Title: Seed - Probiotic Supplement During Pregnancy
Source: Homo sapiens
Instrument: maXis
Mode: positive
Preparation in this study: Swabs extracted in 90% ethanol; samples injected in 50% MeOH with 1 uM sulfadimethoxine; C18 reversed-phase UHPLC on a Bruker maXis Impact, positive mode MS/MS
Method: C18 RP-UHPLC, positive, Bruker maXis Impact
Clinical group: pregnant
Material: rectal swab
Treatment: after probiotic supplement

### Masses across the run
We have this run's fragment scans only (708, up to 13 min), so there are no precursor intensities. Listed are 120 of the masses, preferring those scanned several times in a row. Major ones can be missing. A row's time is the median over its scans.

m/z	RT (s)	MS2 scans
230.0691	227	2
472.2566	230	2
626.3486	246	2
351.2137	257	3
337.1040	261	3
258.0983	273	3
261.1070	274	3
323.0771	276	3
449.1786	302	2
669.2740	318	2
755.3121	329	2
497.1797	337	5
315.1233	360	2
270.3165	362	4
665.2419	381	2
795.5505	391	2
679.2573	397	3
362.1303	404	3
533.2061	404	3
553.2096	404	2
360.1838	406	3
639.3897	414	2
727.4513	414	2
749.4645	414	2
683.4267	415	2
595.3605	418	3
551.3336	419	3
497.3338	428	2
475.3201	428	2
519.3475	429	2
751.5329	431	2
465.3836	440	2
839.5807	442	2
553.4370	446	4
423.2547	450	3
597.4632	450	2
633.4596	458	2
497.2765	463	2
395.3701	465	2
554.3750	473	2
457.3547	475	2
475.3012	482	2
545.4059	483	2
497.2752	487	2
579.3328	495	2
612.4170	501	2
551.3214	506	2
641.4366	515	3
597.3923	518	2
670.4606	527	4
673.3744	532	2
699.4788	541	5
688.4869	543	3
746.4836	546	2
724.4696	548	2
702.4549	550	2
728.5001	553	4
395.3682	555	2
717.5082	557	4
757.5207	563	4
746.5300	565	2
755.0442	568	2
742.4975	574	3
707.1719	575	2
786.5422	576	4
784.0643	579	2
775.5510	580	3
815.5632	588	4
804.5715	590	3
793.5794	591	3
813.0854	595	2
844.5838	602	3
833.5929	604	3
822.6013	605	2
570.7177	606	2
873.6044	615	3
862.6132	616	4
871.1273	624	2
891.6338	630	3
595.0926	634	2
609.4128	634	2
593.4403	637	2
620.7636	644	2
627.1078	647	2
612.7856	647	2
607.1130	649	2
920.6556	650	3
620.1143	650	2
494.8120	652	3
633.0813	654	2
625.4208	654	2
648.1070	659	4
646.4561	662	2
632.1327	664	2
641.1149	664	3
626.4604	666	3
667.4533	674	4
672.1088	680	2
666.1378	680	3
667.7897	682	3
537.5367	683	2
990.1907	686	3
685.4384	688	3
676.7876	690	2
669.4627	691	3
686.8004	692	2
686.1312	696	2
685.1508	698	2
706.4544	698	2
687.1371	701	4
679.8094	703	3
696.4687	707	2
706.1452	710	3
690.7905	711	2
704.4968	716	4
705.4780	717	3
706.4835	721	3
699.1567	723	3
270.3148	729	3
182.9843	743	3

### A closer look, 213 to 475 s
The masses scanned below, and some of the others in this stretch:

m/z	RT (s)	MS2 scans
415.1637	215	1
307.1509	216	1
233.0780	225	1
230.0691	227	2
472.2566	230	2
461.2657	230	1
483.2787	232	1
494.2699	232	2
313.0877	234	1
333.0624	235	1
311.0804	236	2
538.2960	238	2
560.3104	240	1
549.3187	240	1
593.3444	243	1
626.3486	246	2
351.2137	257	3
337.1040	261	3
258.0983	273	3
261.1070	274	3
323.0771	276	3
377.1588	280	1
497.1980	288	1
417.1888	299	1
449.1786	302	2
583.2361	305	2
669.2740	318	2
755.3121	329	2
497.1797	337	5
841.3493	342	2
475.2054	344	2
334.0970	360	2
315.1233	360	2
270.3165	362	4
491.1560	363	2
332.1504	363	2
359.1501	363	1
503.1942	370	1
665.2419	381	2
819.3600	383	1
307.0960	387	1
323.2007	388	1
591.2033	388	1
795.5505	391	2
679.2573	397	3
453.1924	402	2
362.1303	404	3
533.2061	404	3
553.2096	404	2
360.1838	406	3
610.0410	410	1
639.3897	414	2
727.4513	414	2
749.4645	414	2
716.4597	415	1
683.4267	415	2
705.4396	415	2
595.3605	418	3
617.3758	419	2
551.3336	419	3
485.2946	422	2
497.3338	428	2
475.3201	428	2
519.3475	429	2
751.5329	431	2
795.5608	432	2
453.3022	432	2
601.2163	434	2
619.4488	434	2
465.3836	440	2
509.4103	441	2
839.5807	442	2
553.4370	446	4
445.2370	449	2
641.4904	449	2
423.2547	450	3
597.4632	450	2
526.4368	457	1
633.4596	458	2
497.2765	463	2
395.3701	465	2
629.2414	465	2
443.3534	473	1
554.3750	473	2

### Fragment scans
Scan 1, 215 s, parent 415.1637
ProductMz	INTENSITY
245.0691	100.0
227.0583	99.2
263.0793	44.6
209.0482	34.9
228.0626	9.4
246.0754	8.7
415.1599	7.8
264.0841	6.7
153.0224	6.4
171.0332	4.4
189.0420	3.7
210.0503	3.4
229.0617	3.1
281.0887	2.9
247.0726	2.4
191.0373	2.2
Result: Reads as calcium adduct ion (CaC18H31O8+). This scan alone may not settle the call.

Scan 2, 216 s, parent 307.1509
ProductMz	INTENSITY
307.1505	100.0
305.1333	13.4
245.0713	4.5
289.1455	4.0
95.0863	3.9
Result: Ion formula C15H24NaO5+; adduct and structure open. This scan alone may not settle the call.

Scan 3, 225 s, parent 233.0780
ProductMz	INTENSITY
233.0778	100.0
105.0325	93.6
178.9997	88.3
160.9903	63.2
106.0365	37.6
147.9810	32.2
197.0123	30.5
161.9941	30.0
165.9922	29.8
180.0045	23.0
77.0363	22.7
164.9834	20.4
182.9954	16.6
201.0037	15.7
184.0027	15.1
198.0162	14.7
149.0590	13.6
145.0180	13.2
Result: Tentatively 2-(2-Hydroxyethoxy)ethyl benzoate, O=C(OCCOCCO)c1ccccc1 (C11H14O4, [M+Na]+). Some main peaks are unassigned, so the spectrum may be mixed.

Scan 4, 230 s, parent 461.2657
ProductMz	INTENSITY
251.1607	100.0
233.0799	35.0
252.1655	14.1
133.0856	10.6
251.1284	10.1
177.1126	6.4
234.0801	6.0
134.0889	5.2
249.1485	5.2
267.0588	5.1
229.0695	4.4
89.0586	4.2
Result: Formula candidates: C25H37N2O6+, score 0.19. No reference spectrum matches.

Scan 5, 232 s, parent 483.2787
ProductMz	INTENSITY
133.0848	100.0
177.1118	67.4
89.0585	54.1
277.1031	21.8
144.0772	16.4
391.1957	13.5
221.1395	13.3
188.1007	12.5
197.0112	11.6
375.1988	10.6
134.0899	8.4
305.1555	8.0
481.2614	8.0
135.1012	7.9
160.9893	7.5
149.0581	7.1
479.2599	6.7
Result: Low-mass fragments fit 135.1012 C6H15O3+, 89.0585 C4H9O2+. Commonly read as 89.0585 (polyethylene glycol unit), though other structures fit. Formula: undetermined. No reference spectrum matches.

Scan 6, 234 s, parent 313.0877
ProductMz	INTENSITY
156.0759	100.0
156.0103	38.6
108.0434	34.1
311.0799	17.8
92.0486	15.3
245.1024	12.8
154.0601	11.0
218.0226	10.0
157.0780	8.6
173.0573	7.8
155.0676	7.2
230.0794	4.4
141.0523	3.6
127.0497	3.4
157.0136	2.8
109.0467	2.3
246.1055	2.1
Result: Tentatively Sulfadimethoxine, COc1cc(NS(=O)(=O)c2ccc(N)cc2)nc(OC)n1 (C12H14N4O4S, [M+H]+). The selected precursor is its M+2 isotope peak.

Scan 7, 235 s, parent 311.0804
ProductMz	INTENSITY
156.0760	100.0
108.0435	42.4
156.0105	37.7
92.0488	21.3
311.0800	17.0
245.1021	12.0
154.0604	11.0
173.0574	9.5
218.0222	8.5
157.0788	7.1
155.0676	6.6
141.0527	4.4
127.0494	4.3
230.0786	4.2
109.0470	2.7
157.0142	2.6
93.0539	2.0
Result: Likely Sulfadimethoxine, COc1cc(NS(=O)(=O)c2ccc(N)cc2)nc(OC)n1 (C12H14N4O4S, [M+H]+).
Assigned peaks: 92.0488 C6H6N+; 108.0435 C6H6NO+; 127.0494 C5H7N2O2+; 154.0604 C6H8N3O2+; 156.0105 C6H6NO2S+; 156.0760 C6H10N3O2+; 173.0574 C6H9N2O4+; 245.1021 C12H13N4O2+ loss of H2O2S; 311.0800 precursor
Candidates for C12H14N4O4S [M+H]+, with the chance of each: Sulfadimethoxine, COc1cc(NS(=O)(=O)c2ccc(N)cc2)nc(OC)n1 (0.79); sulphamoprine, COc1cc(OC)nc(NS(=O)(=O)c2ccc(N)cc2)n1 (0.09); Sulfadoxine, COc1ncnc(NS(=O)(=O)c2ccc(N)cc2)c1OC (0.05); none of these (0.07)

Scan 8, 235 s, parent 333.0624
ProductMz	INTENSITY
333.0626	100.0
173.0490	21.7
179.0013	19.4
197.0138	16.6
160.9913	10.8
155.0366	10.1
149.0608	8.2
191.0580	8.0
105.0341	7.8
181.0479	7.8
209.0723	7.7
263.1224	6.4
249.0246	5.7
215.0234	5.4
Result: Elutes with scan 7, and together they fit one molecule, C12H14N4O4S, as [M+H]+ there and [M+Na]+ here. Likely Sulfadimethoxine, COc1cc(NS(=O)(=O)c2ccc(N)cc2)nc(OC)n1 (C12H14N4O4S, [M+Na]+). Another ion of the same compound would help confirm this.
Assigned peaks: 105.0341 C7H5O+; 149.0608 C9H9O2+; 333.0626 precursor

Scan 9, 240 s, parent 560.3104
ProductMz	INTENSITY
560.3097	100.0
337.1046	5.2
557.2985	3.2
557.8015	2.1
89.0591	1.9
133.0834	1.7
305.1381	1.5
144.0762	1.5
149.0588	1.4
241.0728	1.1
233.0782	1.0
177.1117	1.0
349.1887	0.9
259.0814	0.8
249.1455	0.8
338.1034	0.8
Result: Tentative composition C27H46NO11+. This scan alone may not settle the call.
Assigned peaks: 89.0591 C4H9O2+; 149.0588 C9H9O2+; 177.1117 C8H17O4+; 241.0728 C11H13O6+; 259.0814 C11H15O7+; 305.1381 C17H21O5+; 560.3097 precursor

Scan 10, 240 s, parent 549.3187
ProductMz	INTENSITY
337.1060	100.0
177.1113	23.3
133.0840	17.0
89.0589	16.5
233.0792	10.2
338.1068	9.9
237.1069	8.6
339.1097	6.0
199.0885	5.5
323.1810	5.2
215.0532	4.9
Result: Tentative composition C23H49O14+. This scan alone may not settle the call. Some main peaks are unassigned, so the spectrum may be mixed.

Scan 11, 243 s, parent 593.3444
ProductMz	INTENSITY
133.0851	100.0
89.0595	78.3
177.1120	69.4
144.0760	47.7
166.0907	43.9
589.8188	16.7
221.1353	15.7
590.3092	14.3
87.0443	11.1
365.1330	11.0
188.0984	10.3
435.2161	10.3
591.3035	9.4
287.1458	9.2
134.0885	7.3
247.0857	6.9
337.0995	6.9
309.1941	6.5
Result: Low-mass fragments fit 89.0595 C4H9O2+, 87.0443 C4H7O2+. Commonly read as 89.0595 (polyethylene glycol unit), though other structures fit. Formula: undetermined. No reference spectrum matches.

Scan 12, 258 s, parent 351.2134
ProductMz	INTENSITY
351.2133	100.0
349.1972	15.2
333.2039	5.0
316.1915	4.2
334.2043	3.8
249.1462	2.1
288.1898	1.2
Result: Tentative composition C18H32NaO5+.

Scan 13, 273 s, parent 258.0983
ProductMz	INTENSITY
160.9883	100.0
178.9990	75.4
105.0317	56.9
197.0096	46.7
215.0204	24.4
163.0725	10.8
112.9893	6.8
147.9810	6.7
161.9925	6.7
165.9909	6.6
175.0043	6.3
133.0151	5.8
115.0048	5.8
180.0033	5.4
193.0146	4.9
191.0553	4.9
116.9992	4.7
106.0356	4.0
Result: Reads as metal adduct ion.

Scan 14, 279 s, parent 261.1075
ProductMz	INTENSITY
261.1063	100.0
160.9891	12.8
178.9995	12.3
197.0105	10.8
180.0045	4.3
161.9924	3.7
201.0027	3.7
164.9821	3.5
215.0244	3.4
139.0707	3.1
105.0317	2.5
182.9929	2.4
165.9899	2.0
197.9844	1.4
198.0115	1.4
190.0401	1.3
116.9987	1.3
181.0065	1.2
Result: Reads as calcium adduct ion (CaC10H23NO2S+).

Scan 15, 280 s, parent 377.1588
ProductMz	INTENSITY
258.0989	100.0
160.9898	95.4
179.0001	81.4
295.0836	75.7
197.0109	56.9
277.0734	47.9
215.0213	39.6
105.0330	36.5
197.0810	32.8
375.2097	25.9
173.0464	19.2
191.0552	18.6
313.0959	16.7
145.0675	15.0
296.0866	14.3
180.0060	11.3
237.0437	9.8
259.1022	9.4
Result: Reads as metal adduct ion.

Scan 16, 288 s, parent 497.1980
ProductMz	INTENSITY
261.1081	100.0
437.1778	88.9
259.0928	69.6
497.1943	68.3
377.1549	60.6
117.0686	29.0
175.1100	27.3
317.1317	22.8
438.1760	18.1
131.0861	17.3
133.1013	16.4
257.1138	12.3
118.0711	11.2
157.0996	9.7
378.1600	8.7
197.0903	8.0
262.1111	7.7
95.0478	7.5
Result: Reads as metal adduct ion.

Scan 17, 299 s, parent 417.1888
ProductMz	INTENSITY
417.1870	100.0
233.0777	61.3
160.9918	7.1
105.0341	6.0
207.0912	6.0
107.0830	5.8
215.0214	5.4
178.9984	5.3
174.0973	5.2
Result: Tentative composition C21H30NaO7+.
Assigned peaks: 105.0341 C7H5O+; 215.0214 C8H7O7+; 233.0777 C11H14NaO4+; 417.1870 precursor

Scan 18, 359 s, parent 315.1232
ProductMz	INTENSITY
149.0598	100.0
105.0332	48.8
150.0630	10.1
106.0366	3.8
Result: Likely Diethylene glycol dibenzoate, O=C(OCCOCCOC(=O)c1ccccc1)c1ccccc1 or a close isomer (C18H18O5, [M+H]+).
Assigned peaks: 105.0332 C7H5O+; 149.0598 C9H9O2+
Candidates for C18H18O5 [M+H]+, with the chance of each: Diethylene glycol dibenzoate, O=C(OCCOCCOC(=O)c1ccccc1)c1ccccc1 (0.42); none of these (0.58)

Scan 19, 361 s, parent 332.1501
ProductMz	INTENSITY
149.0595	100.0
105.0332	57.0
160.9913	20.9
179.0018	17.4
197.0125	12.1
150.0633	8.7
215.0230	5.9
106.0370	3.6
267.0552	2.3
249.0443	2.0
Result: Appears at about the same time as scan 18, and the two masses fit one molecule, C18H18O5, as [M+H]+ there and [M+NH4]+ here. Best structure, with high confidence: Diethylene glycol dibenzoate, O=C(OCCOCCOC(=O)c1ccccc1)c1ccccc1 (C18H18O5, [M+NH4]+).
Assigned peaks: 105.0332 C7H5O+ benzoyl; 149.0595 C9H9O2+
Candidates for C18H18O5 [M+NH4]+, with the chance of each: Diethylene glycol dibenzoate, O=C(OCCOCCOC(=O)c1ccccc1)c1ccccc1 (0.93); none of these (0.07)

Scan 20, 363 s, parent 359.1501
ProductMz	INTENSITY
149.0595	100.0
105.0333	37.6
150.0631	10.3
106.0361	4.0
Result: Likely Triethylene glycol dibenzoate, O=C(OCCOCCOCCOC(=O)c1ccccc1)c1ccccc1 (C20H22O6, [M+H]+).
Assigned peaks: 105.0333 C7H5O+ benzoyl; 149.0595 C9H9O2+
Candidates for C20H22O6 [M+H]+, with the chance of each: Triethylene glycol dibenzoate, O=C(OCCOCCOCCOC(=O)c1ccccc1)c1ccccc1 (0.89); none of these (0.11)

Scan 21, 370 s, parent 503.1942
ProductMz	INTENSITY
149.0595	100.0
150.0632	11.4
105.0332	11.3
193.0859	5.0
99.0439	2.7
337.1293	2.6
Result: Ion formula C26H31O10+; adduct and structure open.
Assigned peaks: 105.0332 C7H5O+; 149.0595 C9H9O2+; 193.0859 C11H13O3+

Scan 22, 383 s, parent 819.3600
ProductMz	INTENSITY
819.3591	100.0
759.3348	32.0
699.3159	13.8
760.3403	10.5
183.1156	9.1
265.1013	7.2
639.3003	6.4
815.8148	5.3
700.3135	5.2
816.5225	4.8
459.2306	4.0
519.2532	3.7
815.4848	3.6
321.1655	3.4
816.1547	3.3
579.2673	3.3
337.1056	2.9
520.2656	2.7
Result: Tentative composition C44H52N4NaO10+.
Assigned peaks: 759.3348 C42H48N4NaO8+ loss of C2H4O2; 819.3591 precursor

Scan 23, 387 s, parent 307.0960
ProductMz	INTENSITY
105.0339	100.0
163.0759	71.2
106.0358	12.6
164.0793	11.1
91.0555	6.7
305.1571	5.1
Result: Tentatively CC(COC(=O)c1ccccc1)OC(=O)c1ccccc1 (C17H16O4, [M+Na]+). This scan alone may not settle the call.
Assigned peaks: 91.0555 C7H7+; 105.0339 C7H5O+; 163.0759 C10H11O2+
Candidates for C17H16O4 [M+Na]+, with the chance of each: CC(COC(=O)c1ccccc1)OC(=O)c1ccccc1 (0.65); none of these (0.35)

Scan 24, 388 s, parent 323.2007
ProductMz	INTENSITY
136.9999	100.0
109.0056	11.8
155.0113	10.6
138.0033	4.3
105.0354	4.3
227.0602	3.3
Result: Likely formula C15H31O5P ([M+H]+, ion C15H32O5P+).
Assigned peaks: 105.0354 C7H5O+; 109.0056 C2H6O3P+; 136.9999 C3H6O4P+
Candidates for C15H31O5P [M+H]+, with the chance of each: butyl 3-dibutoxyphosphorylpropanoate, CCCCOC(=O)CCP(=O)(OCCCC)OCCCC (0.49); none of these (0.51)

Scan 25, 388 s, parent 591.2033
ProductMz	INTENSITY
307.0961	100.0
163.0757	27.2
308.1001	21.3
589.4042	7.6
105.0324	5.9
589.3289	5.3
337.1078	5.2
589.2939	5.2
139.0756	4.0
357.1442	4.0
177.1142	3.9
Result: Appears at about the same time as scan 23, and the two masses fit one molecule, C17H16O4, as [M+Na]+ there and [2M+Na]+ here. That would make the ion C34H32NaO8+.
Assigned peaks: 139.0756 C8H11O2+; 163.0757 C10H11O2+; 357.1442 C22H22NaO3+

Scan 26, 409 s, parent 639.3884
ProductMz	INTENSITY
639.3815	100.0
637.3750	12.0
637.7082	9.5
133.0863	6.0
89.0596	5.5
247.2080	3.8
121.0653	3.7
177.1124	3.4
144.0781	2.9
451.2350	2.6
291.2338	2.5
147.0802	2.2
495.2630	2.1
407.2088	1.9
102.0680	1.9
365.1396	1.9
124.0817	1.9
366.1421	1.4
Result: Low-mass fragments fit 89.0596 C4H9O2+. Commonly read as 89.0596 (polyethylene glycol unit), though other structures fit. Formula: undetermined. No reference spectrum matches.

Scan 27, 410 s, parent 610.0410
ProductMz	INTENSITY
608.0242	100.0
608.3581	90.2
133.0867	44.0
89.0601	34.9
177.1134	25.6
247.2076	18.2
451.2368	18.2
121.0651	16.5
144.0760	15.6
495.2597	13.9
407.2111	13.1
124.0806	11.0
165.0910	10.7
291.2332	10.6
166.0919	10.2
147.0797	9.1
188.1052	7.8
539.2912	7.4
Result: Low-mass fragments fit 89.0601 C4H9O2+. Commonly read as 89.0601 (polyethylene glycol unit), though other structures fit. Formula: undetermined. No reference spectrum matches.

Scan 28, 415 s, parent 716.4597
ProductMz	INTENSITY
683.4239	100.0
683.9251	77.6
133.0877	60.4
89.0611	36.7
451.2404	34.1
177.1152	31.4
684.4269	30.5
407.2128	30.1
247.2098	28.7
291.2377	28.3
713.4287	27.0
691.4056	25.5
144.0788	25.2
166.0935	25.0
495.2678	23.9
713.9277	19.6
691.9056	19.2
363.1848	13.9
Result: Low-mass fragments fit 89.0611 C4H9O2+. Commonly read as 89.0611 (polyethylene glycol unit), though other structures fit. Formula: undetermined. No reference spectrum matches.

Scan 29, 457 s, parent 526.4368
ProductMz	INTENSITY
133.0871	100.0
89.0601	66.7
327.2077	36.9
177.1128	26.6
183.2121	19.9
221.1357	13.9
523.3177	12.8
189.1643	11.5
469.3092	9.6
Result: Likely formula C27H56O8 ([M+NH4]+, ion C27H60NO8+).
Assigned peaks: 183.2121 C13H27+; 189.1643 C14H21+
Candidates for C27H56O8 [M+NH4]+, with the chance of each: CCCCCCCCCCCCCOCCOCCOCCOCCOCCOCCOCCO (0.19); CCCCCCCCCCCC(C)OCCOCCOCCOCCOCCOCCOCCO (in silico) (0.10); none of these (0.71)

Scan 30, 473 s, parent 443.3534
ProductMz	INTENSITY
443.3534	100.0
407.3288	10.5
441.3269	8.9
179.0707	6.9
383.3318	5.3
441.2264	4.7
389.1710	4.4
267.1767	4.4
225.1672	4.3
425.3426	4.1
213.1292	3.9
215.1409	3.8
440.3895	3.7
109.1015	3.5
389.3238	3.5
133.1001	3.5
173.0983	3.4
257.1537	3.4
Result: Ion formula C29H47O3+; adduct and structure open.
Assigned peaks: 109.1015 C8H13+; 133.1001 C10H13+; 173.0983 C12H13O+; 179.0707 C10H11O3+; 213.1292 C15H17O+; 215.1409 C15H19O+; 257.1537 C17H21O2+; 383.3318 C27H43O+ loss of C2H4O2; 389.3238 C29H41+ loss of 3 H2O; 407.3288 C29H43O+ loss of 2 H2O; 425.3426 C29H45O2+ loss of H2O; 443.3534 precursor
Candidates for C29H46O3 [M+H]+, with the chance of each: C=C1C(O)CC(=CC=C2CCCC3(C)C2CCC3C(C)CCCC2(O)CCCC2)CC1O (0.14); 7-dehydroporiferasterol peroxide, CCC(C=CC(C)C1CCC2C1(C)CCC1C23C=CC2(CC(O)CCC12C)OO3)C(C)C (0.13); none of these (0.73)

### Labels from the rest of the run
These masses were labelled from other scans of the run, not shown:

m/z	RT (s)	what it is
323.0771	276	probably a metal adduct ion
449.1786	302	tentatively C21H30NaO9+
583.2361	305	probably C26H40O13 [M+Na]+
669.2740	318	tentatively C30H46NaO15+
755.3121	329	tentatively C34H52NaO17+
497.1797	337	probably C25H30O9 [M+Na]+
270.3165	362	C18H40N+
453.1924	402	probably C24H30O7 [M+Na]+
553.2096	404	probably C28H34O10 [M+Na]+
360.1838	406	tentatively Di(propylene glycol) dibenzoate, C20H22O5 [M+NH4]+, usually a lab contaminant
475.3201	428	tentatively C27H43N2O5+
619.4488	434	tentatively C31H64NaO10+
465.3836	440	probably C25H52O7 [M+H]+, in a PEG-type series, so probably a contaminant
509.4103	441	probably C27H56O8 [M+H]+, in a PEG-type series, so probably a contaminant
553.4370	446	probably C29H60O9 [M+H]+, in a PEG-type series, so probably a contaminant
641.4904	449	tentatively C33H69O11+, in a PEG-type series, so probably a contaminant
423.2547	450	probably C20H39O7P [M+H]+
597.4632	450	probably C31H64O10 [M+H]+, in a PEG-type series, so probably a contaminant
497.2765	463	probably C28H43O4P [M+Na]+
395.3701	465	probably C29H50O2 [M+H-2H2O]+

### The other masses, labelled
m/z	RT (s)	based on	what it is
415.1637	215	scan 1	probably a calcium adduct ion
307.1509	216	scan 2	probably C15H24NaO5+
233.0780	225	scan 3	tentatively 2-(2-Hydroxyethoxy)ethyl benzoate, C11H14O4 [M+Na]+ (the spectrum may be mixed), usually a lab contaminant
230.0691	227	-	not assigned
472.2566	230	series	likely an ethoxylated polymer, one of a series 44.026 Da apart in neutral mass
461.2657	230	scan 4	not assigned
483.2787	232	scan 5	not assigned
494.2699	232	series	likely an ethoxylated polymer, one of a series 44.026 Da apart in neutral mass
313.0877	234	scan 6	perhaps an isotope peak of C12H15N4O4S+
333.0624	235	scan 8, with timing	probably [M+Na]+ of the molecule that gives 311.0804 (likely Sulfadimethoxine), often an added standard
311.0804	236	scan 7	likely Sulfadimethoxine, C12H14N4O4S [M+H]+, often an added standard
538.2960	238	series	likely an ethoxylated polymer, one of a series 44.026 Da apart in neutral mass
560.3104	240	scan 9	tentatively C27H46NO11+, in a PEG-type series, so probably a contaminant
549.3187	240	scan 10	tentatively C23H49O14+ (the spectrum may be mixed)
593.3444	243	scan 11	not assigned
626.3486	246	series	likely an ethoxylated polymer, one of a series 44.026 Da apart in neutral mass
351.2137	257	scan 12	tentatively C18H32NaO5+
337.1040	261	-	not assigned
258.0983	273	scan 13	probably a metal adduct ion
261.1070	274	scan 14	probably a calcium adduct ion
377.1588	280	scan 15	probably a metal adduct ion
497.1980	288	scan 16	probably a metal adduct ion
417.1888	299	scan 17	tentatively C21H30NaO7+
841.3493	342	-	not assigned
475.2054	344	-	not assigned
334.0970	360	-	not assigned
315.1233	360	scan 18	likely Diethylene glycol dibenzoate or an isomer, C18H18O5 [M+H]+, usually a lab contaminant
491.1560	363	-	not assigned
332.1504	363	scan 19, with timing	probably [M+NH4]+ of the molecule that gives 315.1233 (likely Diethylene glycol dibenzoate or an isomer), usually a lab contaminant
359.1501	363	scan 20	likely Triethylene glycol dibenzoate, C20H22O6 [M+H]+, usually a lab contaminant
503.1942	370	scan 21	C26H31O10+
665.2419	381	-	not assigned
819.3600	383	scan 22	tentatively C44H52N4NaO10+
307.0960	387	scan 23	tentatively CC(COC(=O)c1ccccc1)OC(=O)c1ccccc1, C17H16O4 [M+Na]+, usually a lab contaminant
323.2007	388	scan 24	probably C15H31O5P [M+H]+
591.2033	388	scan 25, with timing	probably [2M+Na]+ of the molecule that gives 307.0960 (tentatively CC(COC(=O)c1ccccc1)OC(=O)c1ccccc1), usually a lab contaminant
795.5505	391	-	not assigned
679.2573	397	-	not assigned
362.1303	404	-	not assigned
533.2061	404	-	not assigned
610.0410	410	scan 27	not assigned
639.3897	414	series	likely an ethoxylated polymer, one of a series 44.026 Da apart in neutral mass
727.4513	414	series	likely an ethoxylated polymer, one of a series 44.026 Da apart in neutral mass
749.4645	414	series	likely an ethoxylated polymer, one of a series 44.026 Da apart in neutral mass
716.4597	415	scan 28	not assigned
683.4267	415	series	likely an ethoxylated polymer, one of a series 44.026 Da apart in neutral mass
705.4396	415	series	likely an ethoxylated polymer, one of a series 44.026 Da apart in neutral mass
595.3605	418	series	likely an ethoxylated polymer, one of a series 44.026 Da apart in neutral mass
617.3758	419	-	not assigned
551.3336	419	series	likely an ethoxylated polymer, one of a series 44.026 Da apart in neutral mass
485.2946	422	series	likely an ethoxylated polymer, one of a series 44.026 Da apart in neutral mass
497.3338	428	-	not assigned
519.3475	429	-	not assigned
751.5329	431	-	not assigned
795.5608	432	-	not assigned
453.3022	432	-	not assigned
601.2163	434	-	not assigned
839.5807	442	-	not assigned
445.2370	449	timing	probably [M+Na]+ of the molecule that gives 423.2547 (C20H39O7P)
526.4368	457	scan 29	probably C27H56O8 [M+NH4]+
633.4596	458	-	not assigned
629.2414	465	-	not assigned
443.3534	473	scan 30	C29H47O3+
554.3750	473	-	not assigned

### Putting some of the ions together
- At 236 s, 2 masses probably come from one molecule, likely Sulfadimethoxine (C12H14N4O4S), often an added standard: 311.0804 [M+H]+ and 333.0624 [M+Na]+.
- At 360 s, 2 masses probably come from one molecule, likely Diethylene glycol dibenzoate or an isomer (C18H18O5), usually a lab contaminant: 315.1233 [M+H]+ and 332.1504 [M+NH4]+.
- At 387 s, 2 masses probably come from one molecule, tentatively CC(COC(=O)c1ccccc1)OC(=O)c1ccccc1 (C17H16O4), usually a lab contaminant: 307.0960 [M+Na]+ and 591.2033 [2M+Na]+.
- At 450 s, 2 masses probably come from one molecule, C20H39O7P: 423.2547 [M+H]+ and 445.2370 [M+Na]+.